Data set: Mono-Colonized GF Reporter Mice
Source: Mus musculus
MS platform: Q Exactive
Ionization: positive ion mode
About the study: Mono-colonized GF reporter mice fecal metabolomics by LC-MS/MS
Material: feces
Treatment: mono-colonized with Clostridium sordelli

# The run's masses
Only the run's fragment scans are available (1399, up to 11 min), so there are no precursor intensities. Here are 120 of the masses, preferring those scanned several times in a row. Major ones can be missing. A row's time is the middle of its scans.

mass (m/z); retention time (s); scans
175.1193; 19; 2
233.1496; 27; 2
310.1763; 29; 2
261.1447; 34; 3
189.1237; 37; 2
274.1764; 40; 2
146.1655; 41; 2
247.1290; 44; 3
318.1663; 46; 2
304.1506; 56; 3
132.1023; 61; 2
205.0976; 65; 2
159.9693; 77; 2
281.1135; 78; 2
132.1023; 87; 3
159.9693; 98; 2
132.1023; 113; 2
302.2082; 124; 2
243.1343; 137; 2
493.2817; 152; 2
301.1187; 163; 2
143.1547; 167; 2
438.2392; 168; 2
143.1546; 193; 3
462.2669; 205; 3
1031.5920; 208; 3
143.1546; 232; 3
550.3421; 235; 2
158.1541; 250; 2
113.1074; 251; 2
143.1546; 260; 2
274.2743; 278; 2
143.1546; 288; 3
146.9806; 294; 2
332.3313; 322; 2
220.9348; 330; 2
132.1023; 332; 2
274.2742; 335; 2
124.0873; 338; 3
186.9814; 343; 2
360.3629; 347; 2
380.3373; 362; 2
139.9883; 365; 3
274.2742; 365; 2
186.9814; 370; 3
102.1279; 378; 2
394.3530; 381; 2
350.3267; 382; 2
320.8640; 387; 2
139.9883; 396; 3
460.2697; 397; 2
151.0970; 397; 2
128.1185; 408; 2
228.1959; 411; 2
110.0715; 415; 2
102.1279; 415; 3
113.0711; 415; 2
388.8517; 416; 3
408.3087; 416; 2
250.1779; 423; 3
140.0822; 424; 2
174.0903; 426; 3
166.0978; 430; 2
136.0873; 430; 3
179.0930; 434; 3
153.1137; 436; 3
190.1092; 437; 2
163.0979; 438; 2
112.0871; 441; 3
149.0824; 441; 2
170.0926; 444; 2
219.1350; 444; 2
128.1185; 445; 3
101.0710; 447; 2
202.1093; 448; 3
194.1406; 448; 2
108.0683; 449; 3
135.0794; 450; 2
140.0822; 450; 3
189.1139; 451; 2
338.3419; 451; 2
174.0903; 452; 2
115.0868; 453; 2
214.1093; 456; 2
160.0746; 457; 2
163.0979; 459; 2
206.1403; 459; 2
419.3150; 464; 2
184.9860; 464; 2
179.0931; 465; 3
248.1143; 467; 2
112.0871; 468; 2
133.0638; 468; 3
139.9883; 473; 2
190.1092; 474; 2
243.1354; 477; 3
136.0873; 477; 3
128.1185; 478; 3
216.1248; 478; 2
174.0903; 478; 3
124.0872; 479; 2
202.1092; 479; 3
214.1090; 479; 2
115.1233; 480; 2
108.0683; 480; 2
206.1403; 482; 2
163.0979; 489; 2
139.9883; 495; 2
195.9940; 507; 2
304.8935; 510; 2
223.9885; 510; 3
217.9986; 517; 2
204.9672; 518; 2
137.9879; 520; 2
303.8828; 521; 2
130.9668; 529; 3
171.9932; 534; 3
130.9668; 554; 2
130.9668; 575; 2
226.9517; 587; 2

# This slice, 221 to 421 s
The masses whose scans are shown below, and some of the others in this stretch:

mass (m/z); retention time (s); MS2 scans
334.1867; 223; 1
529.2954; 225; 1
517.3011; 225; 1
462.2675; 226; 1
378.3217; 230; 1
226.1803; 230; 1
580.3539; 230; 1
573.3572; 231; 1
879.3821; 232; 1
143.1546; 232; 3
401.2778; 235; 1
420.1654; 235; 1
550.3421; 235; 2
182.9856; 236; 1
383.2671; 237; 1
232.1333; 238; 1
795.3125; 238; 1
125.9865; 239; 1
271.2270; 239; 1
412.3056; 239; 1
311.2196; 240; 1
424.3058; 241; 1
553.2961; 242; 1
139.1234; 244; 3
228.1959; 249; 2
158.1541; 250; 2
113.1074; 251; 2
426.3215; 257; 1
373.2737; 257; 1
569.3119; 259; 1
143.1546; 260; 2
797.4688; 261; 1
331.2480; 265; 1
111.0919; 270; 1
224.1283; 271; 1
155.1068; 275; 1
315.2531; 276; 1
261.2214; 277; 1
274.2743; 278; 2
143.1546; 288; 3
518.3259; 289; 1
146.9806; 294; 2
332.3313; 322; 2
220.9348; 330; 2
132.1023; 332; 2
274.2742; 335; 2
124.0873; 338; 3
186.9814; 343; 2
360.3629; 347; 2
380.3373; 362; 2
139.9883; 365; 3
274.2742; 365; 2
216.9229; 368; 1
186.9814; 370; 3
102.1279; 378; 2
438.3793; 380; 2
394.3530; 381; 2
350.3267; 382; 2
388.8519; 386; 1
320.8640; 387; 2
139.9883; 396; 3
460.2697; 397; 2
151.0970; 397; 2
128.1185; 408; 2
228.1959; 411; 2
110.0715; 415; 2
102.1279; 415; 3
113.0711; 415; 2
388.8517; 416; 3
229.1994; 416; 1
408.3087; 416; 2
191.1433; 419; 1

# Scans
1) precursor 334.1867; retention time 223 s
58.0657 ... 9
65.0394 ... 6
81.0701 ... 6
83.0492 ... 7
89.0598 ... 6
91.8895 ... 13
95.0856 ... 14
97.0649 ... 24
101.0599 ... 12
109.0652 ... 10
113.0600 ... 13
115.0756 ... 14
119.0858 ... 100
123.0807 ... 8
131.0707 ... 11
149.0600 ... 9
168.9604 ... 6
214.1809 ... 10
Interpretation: C15H28NO7+; most likely C15H24O7 as [M+NH4]+. No structure assigned. This scan alone may not settle the call. (p = 0.82).
Fragment ions: 65.0394 C5H5+; 81.0701 C6H9+; 83.0492 C5H7O+; 89.0598 C4H9O2+; 95.0856 C7H11+; 97.0649 C6H9O+; 101.0599 C5H9O2+; 109.0652 C7H9O+; 113.0600 C6H9O2+; 115.0756 C6H11O2+; 119.0858 C9H11+; 123.0807 C8H11O+; 131.0707 C6H11O3+; 149.0600 C9H9O2+; 214.1809 C12H24NO2+

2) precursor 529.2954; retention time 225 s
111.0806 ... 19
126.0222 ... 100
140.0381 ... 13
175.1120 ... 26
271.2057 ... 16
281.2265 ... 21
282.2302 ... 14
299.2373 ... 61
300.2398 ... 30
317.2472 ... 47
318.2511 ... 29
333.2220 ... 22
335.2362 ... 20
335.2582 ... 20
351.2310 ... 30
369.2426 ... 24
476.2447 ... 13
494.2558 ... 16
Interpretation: Best ion formula, uncertain: C26H45N2O7S+. (p = 0.52).
Fragment ions: 111.0806 C7H11O+; 126.0222 C2H8NO3S+; 140.0381 C3H10NO3S+; 175.1120 C12H15O+; 271.2057 C19H27O+; 281.2265 C21H29+; 299.2373 C21H31O+; 317.2472 C21H33O2+; 335.2362 C16H35N2O3S+; 335.2582 C21H35O3+; 351.2310 C16H35N2O4S+

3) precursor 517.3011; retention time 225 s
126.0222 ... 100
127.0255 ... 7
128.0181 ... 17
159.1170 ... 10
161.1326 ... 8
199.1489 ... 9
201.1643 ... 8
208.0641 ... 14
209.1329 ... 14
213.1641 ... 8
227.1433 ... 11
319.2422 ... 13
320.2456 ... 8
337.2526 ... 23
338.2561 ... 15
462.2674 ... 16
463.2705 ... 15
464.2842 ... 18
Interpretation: Likely Taurocholic acid, CC(CCC(=O)NCCS(=O)(=O)O)C1CCC2C3C(O)CC4CC(O)CCC4(C)C3CC(O)C12C or a close isomer (C26H45NO7S, [M+H]+). (p = 0.75) Likely class: Steroids and steroid derivatives. What was isolated is the M+1 isotope of that ion.

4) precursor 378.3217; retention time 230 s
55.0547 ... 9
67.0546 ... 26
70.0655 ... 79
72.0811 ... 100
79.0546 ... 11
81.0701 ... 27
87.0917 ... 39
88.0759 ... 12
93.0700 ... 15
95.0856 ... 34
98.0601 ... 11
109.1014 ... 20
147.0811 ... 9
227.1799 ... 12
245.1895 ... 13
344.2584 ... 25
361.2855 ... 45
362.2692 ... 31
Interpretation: Best ion formula, uncertain: C20H44NO5+. This scan alone may not settle the call. (p = 0.71).
Fragment ions: 55.0547 C4H7+; 67.0546 C5H7+; 70.0655 C4H8N+; 72.0811 C4H10N+; 79.0546 C6H7+; 81.0701 C6H9+; 88.0759 C4H10NO+; 93.0700 C7H9+; 95.0856 C7H11+; 98.0601 C5H8NO+; 109.1014 C8H13+; 147.0811 C10H11O+

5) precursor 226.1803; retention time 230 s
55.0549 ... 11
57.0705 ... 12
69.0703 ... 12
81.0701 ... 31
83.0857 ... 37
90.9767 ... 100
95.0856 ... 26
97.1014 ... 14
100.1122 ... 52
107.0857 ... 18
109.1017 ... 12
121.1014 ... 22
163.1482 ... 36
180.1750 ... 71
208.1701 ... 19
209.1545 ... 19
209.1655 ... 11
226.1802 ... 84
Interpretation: Best ion formula, uncertain: C13H24NO2+. (p = 0.88).
Fragment ions: 55.0549 C4H7+; 57.0705 C4H9+; 69.0703 C5H9+; 81.0701 C6H9+; 83.0857 C6H11+; 95.0856 C7H11+; 97.1014 C7H13+; 100.1122 C6H14N+; 107.0857 C8H11+; 109.1017 C8H13+; 121.1014 C9H13+; 163.1482 C12H19+ loss of CH5NO2; 180.1750 C12H22N+ loss of CH2O2; 208.1701 C13H22NO+ loss of H2O; 209.1545 C13H21O2+ loss of NH3; 226.1802 precursor

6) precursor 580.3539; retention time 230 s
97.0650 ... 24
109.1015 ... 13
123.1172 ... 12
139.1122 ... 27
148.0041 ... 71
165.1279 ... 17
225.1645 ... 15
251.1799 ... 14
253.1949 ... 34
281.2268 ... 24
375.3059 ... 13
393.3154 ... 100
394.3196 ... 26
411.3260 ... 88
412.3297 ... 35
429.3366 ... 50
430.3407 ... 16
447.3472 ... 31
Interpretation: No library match. No formula scored well. By mass alone: 165.1279 C11H17O+, 139.1122 C9H15O+, 123.1172 C9H15+, 109.1015 C8H13+, 97.0650 C6H9O+.

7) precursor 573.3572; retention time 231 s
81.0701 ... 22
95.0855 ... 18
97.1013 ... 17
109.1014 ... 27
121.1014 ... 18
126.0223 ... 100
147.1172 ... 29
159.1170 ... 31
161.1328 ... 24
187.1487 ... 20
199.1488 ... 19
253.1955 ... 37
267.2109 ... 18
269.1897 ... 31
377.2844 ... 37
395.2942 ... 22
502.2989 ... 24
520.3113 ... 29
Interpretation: C29H53N2O7S+; most likely C29H49NO7S as [M+NH4]+. No structure assigned. (p = 0.86). Likely class: Steroids and steroid derivatives.
Fragment ions: 81.0701 C6H9+; 95.0855 C7H11+; 97.1013 C7H13+; 109.1014 C8H13+; 121.1014 C9H13+; 126.0223 C2H8NO3S+; 147.1172 C11H15+; 159.1170 C12H15+; 161.1328 C12H17+; 187.1487 C14H19+; 199.1488 C15H19+; 253.1955 C19H25+; 267.2109 C20H27+; 269.1897 C19H25O+; 502.2989 C29H44NO4S+; 520.3113 C29H46NO5S+ loss of 2 H2O + NH3

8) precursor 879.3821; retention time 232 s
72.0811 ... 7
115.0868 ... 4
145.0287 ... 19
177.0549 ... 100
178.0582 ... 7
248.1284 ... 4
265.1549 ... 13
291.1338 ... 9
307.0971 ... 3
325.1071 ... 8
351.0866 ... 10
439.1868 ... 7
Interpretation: Best ion formula, uncertain: C48H55N4O12+. (p = 0.89).
Fragment ions: 72.0811 C4H10N+; 145.0287 C9H5O2+; 177.0549 C10H9O3+; 248.1284 C14H18NO3+; 265.1549 C14H21N2O3+; 291.1338 C15H19N2O4+; 325.1071 C19H17O5+; 351.0866 C20H15O6+; 439.1868 C24H27N2O6+

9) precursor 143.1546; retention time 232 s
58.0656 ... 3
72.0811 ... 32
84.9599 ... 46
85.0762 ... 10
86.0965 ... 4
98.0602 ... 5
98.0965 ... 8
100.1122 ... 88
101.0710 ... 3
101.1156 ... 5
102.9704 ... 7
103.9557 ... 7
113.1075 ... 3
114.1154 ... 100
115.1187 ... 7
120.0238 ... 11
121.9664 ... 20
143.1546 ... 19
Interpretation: C8H19N2+; most likely C8H18N2 as [M+H]+. No structure assigned. (p = 0.74).
Fragment ions: 72.0811 C4H10N+ loss of C4H9N; 85.0762 C4H9N2+ loss of C4H10; 86.0965 C5H12N+ loss of C3H7N; 98.0965 C6H12N+ loss of C2H7N; 100.1122 C6H14N+ loss of C2H5N; 143.1546 precursor

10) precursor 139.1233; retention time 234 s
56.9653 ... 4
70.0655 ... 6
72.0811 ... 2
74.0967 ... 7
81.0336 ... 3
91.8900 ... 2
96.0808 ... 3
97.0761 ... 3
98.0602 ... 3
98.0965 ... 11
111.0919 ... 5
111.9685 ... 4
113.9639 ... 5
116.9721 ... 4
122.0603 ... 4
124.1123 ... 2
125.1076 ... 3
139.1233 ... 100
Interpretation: Best ion formula, uncertain: C8H15N2+. This scan alone may not settle the call.

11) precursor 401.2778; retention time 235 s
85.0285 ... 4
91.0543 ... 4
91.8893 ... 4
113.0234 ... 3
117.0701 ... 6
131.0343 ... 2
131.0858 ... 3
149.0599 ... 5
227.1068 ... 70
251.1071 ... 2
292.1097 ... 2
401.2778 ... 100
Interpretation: The ion is C22H38N2NaO3+. Another ion of the same compound would help confirm this.

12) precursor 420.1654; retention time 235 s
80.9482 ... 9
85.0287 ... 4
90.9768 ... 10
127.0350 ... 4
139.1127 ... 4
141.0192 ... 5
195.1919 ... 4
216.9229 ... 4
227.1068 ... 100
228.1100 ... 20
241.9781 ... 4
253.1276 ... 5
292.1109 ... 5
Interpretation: Best ion formula, uncertain: C21H26NO8+. (p = 0.63).
Fragment ions: 85.0287 C4H5O2+; 139.1127 C9H15O+; 141.0192 C6H5O4+; 227.1068 C15H15O2+

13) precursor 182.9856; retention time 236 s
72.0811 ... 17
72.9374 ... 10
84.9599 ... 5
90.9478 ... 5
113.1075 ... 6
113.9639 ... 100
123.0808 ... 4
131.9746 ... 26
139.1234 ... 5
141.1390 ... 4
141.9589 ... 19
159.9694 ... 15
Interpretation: Reads as inorganic or metal-containing ion. (p = 0.80)

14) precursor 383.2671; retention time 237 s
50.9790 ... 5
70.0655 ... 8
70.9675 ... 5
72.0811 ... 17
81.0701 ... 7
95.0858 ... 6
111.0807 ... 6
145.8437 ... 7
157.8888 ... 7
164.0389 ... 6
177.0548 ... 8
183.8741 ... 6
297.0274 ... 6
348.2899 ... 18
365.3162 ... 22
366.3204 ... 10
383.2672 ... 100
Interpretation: The ion is C22H36N2NaO2+. Another ion of the same compound would help confirm this.

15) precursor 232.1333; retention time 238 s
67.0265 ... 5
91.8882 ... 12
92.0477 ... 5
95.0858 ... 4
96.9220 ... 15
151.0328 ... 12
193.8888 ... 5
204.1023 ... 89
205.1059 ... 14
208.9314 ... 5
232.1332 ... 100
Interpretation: C14H18NO2+; most likely C14H17NO2 as [M+H]+. No structure assigned. This scan alone may not settle the call. (p = 0.74).
Fragment ions: 95.0858 C7H11+; 204.1023 C12H14NO2+ loss of C2H4; 232.1332 precursor

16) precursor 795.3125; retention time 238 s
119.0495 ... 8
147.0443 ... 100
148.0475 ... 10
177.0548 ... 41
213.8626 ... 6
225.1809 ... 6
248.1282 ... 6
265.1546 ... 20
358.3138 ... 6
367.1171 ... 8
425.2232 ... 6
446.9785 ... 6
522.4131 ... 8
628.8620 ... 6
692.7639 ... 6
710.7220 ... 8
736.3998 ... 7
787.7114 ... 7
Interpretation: Best ion formula, uncertain: C44H47N2O12+. (p = 0.70).
Fragment ions: 119.0495 C8H7O+; 147.0443 C9H7O2+; 177.0548 C10H9O3+; 248.1282 C14H18NO3+; 265.1546 C14H21N2O3+; 367.1171 C21H19O6+; 425.2232 C28H29N2O2+

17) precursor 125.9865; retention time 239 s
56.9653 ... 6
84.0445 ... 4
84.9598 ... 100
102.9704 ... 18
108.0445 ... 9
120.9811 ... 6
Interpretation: Probably not a sample metabolite as such: calcium adduct ion, CaC3H4NO2+. (p = 0.65)

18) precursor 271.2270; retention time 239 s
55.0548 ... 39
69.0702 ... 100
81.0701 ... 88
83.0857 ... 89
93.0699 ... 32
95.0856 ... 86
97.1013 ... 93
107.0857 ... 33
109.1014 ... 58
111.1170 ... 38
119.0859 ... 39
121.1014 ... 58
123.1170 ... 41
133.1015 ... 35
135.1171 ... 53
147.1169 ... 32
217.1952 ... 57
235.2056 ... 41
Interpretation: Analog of FA 16:1; mass difference +15.9949, +O. So [M+H]+ of C16H30O3. Suggests an extra oxygen (hydroxylated or oxidized form). Treat the relationship as a lead only.
Fragment ions: 55.0548 C4H7+; 69.0702 C5H9+; 81.0701 C6H9+; 83.0857 C6H11+; 93.0699 C7H9+; 95.0856 C7H11+; 97.1013 C7H13+; 107.0857 C8H11+; 109.1014 C8H13+; 111.1170 C8H15+; 121.1014 C9H13+; 123.1170 C9H15+; 135.1171 C10H15+; 235.2056 C16H27O+ loss of 2 H2O

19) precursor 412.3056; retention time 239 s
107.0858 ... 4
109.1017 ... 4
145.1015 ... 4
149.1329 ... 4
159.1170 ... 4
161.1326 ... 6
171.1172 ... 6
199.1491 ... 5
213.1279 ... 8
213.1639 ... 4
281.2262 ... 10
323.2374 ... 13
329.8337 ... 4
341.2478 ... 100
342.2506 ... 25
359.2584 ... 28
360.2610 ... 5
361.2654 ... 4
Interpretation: Tentatively Norcholic acid, CC(CC(=O)O)C1CCC2C3C(O)CC4CC(O)CCC4(C)C3CC(O)C12C (C23H38O5, [M+NH4]+). (p = 0.60). Likely class: Steroids and steroid derivatives.
Candidates for C23H38O5 [M+NH4]+, with the chance of each: Norcholic acid, CC(CC(=O)O)C1CCC2C3C(O)CC4CC(O)CCC4(C)C3CC(O)C12C (0.60); Noravicholic acid, CC(CC(=O)O)C1C(O)CC2C3C(O)CC4CC(O)CCC4(C)C3CCC21C (0.08); CC(CCC(=O)O)C1CCC2C1C(O)CC1C2C(O)CC2CC(O)CCC21C (0.05); CC12CCC(O)CC1CC(O)C1C2CC(O)C2(C)C(CCCC(=O)O)CCC12 (0.03); CC(CCC(=O)O)C1CCC2C3C(O)CC4CC(O)CCC4C3CC(O)C12C (0.03); none of these (0.21)
Fragment ions: 107.0858 C8H11+; 145.1015 C11H13+; 149.1329 C11H17+; 159.1170 C12H15+; 161.1326 C12H17+; 171.1172 C13H15+; 199.1491 C15H19+; 213.1279 C15H17O+; 281.2262 C21H29+; 323.2374 C23H31O+; 341.2478 C23H33O2+; 359.2584 C23H35O3+ loss of 2 H2O + NH3

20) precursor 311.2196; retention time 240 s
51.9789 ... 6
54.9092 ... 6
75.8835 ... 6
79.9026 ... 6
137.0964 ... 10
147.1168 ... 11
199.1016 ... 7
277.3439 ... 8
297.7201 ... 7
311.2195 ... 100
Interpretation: The ion is C16H32NaO4+. Another ion of the same compound would help confirm this.

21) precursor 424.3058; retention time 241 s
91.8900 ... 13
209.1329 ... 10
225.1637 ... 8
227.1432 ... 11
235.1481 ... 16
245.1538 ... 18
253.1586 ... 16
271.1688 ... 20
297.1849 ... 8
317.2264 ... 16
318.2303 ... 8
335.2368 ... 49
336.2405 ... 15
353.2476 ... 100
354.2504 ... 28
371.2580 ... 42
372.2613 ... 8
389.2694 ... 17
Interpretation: Likely 7-Ketodeoxycholic acid, CC(CCC(=O)O)C1CCC2C3C(=O)CC4CC(O)CCC4(C)C3CC(O)C12C or a close isomer (C24H38O5, [M+NH4]+). (p = 0.81). Likely class: Steroids and steroid derivatives.
Candidates for C24H38O5 [M+NH4]+, with the chance of each: 7-Ketodeoxycholic acid, CC(CCC(=O)O)C1CCC2C3C(=O)CC4CC(O)CCC4(C)C3CC(O)C12C (0.45); none of these (0.55)
Fragment ions: 209.1329 C16H17+; 225.1637 C17H21+; 227.1432 C16H19O+; 335.2368 C24H31O+; 353.2476 C24H33O2+; 371.2580 C24H35O3+ loss of 2 H2O + NH3; 389.2694 C24H37O4+ loss of H2O + NH3

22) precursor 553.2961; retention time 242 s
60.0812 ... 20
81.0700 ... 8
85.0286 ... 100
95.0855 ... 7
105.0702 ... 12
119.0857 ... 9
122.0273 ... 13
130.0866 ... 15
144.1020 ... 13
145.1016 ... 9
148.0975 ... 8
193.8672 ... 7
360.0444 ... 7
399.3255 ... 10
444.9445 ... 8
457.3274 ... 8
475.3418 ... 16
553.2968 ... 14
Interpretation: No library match. No formula scored well. By mass alone: 148.0975 C6H14NO3+, 145.1016 C11H13+, 144.1020 C7H14NO2+, 130.0866 C6H12NO2+, 119.0857 C9H11+, 105.0702 C8H9+, 95.0855 C7H11+, 85.0286 C4H5O2+, 81.0700 C6H9+, 60.0812 C3H10N+.

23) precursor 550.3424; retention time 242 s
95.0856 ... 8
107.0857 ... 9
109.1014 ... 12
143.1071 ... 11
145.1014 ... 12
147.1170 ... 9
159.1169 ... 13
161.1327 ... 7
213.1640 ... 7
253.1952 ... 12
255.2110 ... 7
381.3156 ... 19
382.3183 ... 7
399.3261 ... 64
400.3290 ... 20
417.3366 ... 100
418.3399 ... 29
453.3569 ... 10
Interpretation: The ion is C27H52NO8S+.

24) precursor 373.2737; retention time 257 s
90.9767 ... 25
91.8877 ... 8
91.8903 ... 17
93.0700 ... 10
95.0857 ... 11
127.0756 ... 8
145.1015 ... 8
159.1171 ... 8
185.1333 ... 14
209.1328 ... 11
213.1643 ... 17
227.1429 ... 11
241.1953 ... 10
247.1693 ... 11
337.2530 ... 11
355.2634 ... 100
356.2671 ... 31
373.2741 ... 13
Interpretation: cholic acid, CC(CCC(=O)O)C1CCC2C3C(O)CC4CC(O)CCC4(C)C3CC(O)C12C or a close isomer (C24H40O5, [M+H-2H2O]+). (p = 0.93). Likely class: Steroids and steroid derivatives.
Candidates for C24H40O5 [M+H-2H2O]+, with the chance of each: cholic acid, CC(CCC(=O)O)C1CCC2C3C(O)CC4CC(O)CCC4(C)C3CC(O)C12C (0.48); 1,3,12-Trihydroxycholan-24-oic acid, CC(CCC(=O)O)C1CCC2C3CCC4CC(O)CC(O)C4(C)C3CC(O)C12C (0.06); 3alpha,12alpha,15alpha-Trihydroxy-5beta-cholan-24-oic Acid, CC(CCC(=O)O)C1CC(O)C2C3CCC4CC(O)CCC4(C)C3CC(O)C12C (0.04); avicholic acid, CC(CCC(=O)O)C1C(O)CC2C3C(O)CC4CC(O)CCC4(C)C3CCC21C (0.04); none of these (0.38)
Fragment ions: 93.0700 C7H9+; 95.0857 C7H11+; 127.0756 C7H11O2+; 145.1015 C11H13+; 159.1171 C12H15+; 185.1333 C14H17+; 213.1643 C16H21+; 227.1429 C16H19O+; 241.1953 C18H25+; 247.1693 C16H23O2+; 337.2530 C24H33O+ loss of 2 H2O; 355.2634 C24H35O2+ loss of H2O; 373.2741 precursor

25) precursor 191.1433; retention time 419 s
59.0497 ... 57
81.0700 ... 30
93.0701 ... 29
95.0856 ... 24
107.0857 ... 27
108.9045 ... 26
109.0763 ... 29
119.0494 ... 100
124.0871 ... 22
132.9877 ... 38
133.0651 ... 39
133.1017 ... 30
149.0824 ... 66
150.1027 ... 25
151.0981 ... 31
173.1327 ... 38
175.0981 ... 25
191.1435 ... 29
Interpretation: The ion is C13H19O+. (p = 0.96).
Fragment ions: 59.0497 C3H7O+; 81.0700 C6H9+; 93.0701 C7H9+ loss of C6H10O; 95.0856 C7H11+ loss of C6H8O; 107.0857 C8H11+ loss of C5H8O; 119.0494 C8H7O+ loss of C5H12; 133.0651 C9H9O+ loss of C4H10; 133.1017 C10H13+ loss of C3H6O; 173.1327 C13H17+ loss of H2O; 191.1435 precursor

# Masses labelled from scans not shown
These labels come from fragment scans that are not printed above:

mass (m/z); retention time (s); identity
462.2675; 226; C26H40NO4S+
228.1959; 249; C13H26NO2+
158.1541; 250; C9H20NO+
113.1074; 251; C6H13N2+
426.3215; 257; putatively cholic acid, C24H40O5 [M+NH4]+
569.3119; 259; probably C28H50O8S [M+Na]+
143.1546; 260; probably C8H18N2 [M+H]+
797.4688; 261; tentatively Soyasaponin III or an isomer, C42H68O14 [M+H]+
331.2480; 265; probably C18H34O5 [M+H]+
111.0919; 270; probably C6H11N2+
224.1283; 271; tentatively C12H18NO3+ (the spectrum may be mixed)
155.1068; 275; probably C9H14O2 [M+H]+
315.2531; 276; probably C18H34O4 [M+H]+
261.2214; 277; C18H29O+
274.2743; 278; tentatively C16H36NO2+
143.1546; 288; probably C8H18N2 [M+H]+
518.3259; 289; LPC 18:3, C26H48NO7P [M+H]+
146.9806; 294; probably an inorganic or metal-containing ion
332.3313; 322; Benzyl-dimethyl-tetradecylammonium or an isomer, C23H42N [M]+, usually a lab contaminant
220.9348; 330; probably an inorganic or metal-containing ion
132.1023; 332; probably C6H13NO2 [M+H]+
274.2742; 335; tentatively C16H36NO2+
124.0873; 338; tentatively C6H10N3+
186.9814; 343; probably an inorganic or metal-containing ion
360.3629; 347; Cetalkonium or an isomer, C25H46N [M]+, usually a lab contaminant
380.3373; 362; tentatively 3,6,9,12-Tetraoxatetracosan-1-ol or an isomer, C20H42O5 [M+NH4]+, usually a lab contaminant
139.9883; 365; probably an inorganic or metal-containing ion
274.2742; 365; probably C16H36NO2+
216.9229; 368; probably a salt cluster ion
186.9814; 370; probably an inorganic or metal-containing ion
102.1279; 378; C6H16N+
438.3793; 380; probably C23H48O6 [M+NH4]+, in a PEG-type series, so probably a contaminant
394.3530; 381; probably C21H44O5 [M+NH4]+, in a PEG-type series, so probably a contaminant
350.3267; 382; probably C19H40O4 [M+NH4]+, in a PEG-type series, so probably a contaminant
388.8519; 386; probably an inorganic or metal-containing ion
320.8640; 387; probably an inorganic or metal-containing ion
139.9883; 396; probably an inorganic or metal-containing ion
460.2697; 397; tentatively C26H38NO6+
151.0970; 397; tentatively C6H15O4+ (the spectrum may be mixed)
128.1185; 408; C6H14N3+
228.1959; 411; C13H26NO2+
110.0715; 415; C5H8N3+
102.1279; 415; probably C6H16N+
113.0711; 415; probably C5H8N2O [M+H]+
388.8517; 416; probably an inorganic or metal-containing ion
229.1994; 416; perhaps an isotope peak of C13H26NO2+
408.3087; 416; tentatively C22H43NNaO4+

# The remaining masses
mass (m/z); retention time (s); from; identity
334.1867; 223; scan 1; probably C15H24O7 [M+NH4]+
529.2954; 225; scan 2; tentatively C26H45N2O7S+
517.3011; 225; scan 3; perhaps an isotope peak of C26H46NO7S+
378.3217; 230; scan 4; tentatively C20H44NO5+
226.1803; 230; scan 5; tentatively C13H24NO2+
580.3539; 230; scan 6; unlabelled
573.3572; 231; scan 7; probably C29H49NO7S [M+NH4]+
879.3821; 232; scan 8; tentatively C48H55N4O12+
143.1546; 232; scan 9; probably C8H18N2 [M+H]+
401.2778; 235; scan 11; probably C22H38N2NaO3+
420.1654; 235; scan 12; tentatively C21H26NO8+
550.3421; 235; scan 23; probably C27H52NO8S+
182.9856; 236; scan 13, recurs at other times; probably an inorganic or metal-containing ion (perhaps background, or a peak's tail)
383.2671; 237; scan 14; probably C22H36N2NaO2+
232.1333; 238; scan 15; probably C14H17NO2 [M+H]+
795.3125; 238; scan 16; tentatively C44H47N2O12+
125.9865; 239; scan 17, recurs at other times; probably a calcium adduct ion (perhaps background, or a peak's tail)
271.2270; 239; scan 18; probably C16H30O3 [M+H]+
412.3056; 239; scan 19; tentatively Norcholic acid, C23H38O5 [M+NH4]+
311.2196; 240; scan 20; probably C16H32NaO4+
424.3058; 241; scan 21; likely 7-Ketodeoxycholic acid or an isomer, C24H38O5 [M+NH4]+
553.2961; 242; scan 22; unlabelled
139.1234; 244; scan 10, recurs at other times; tentatively C8H15N2+ (perhaps background, or a peak's tail)
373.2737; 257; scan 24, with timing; probably [M+H-2H2O]+ of the molecule that gives 426.3215 (putatively cholic acid)
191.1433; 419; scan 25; C13H19O+

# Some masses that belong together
- At 257 s, 2 masses probably come from one molecule, putatively cholic acid (C24H40O5): 426.3215 [M+NH4]+ and 373.2737 [M+H-2H2O]+.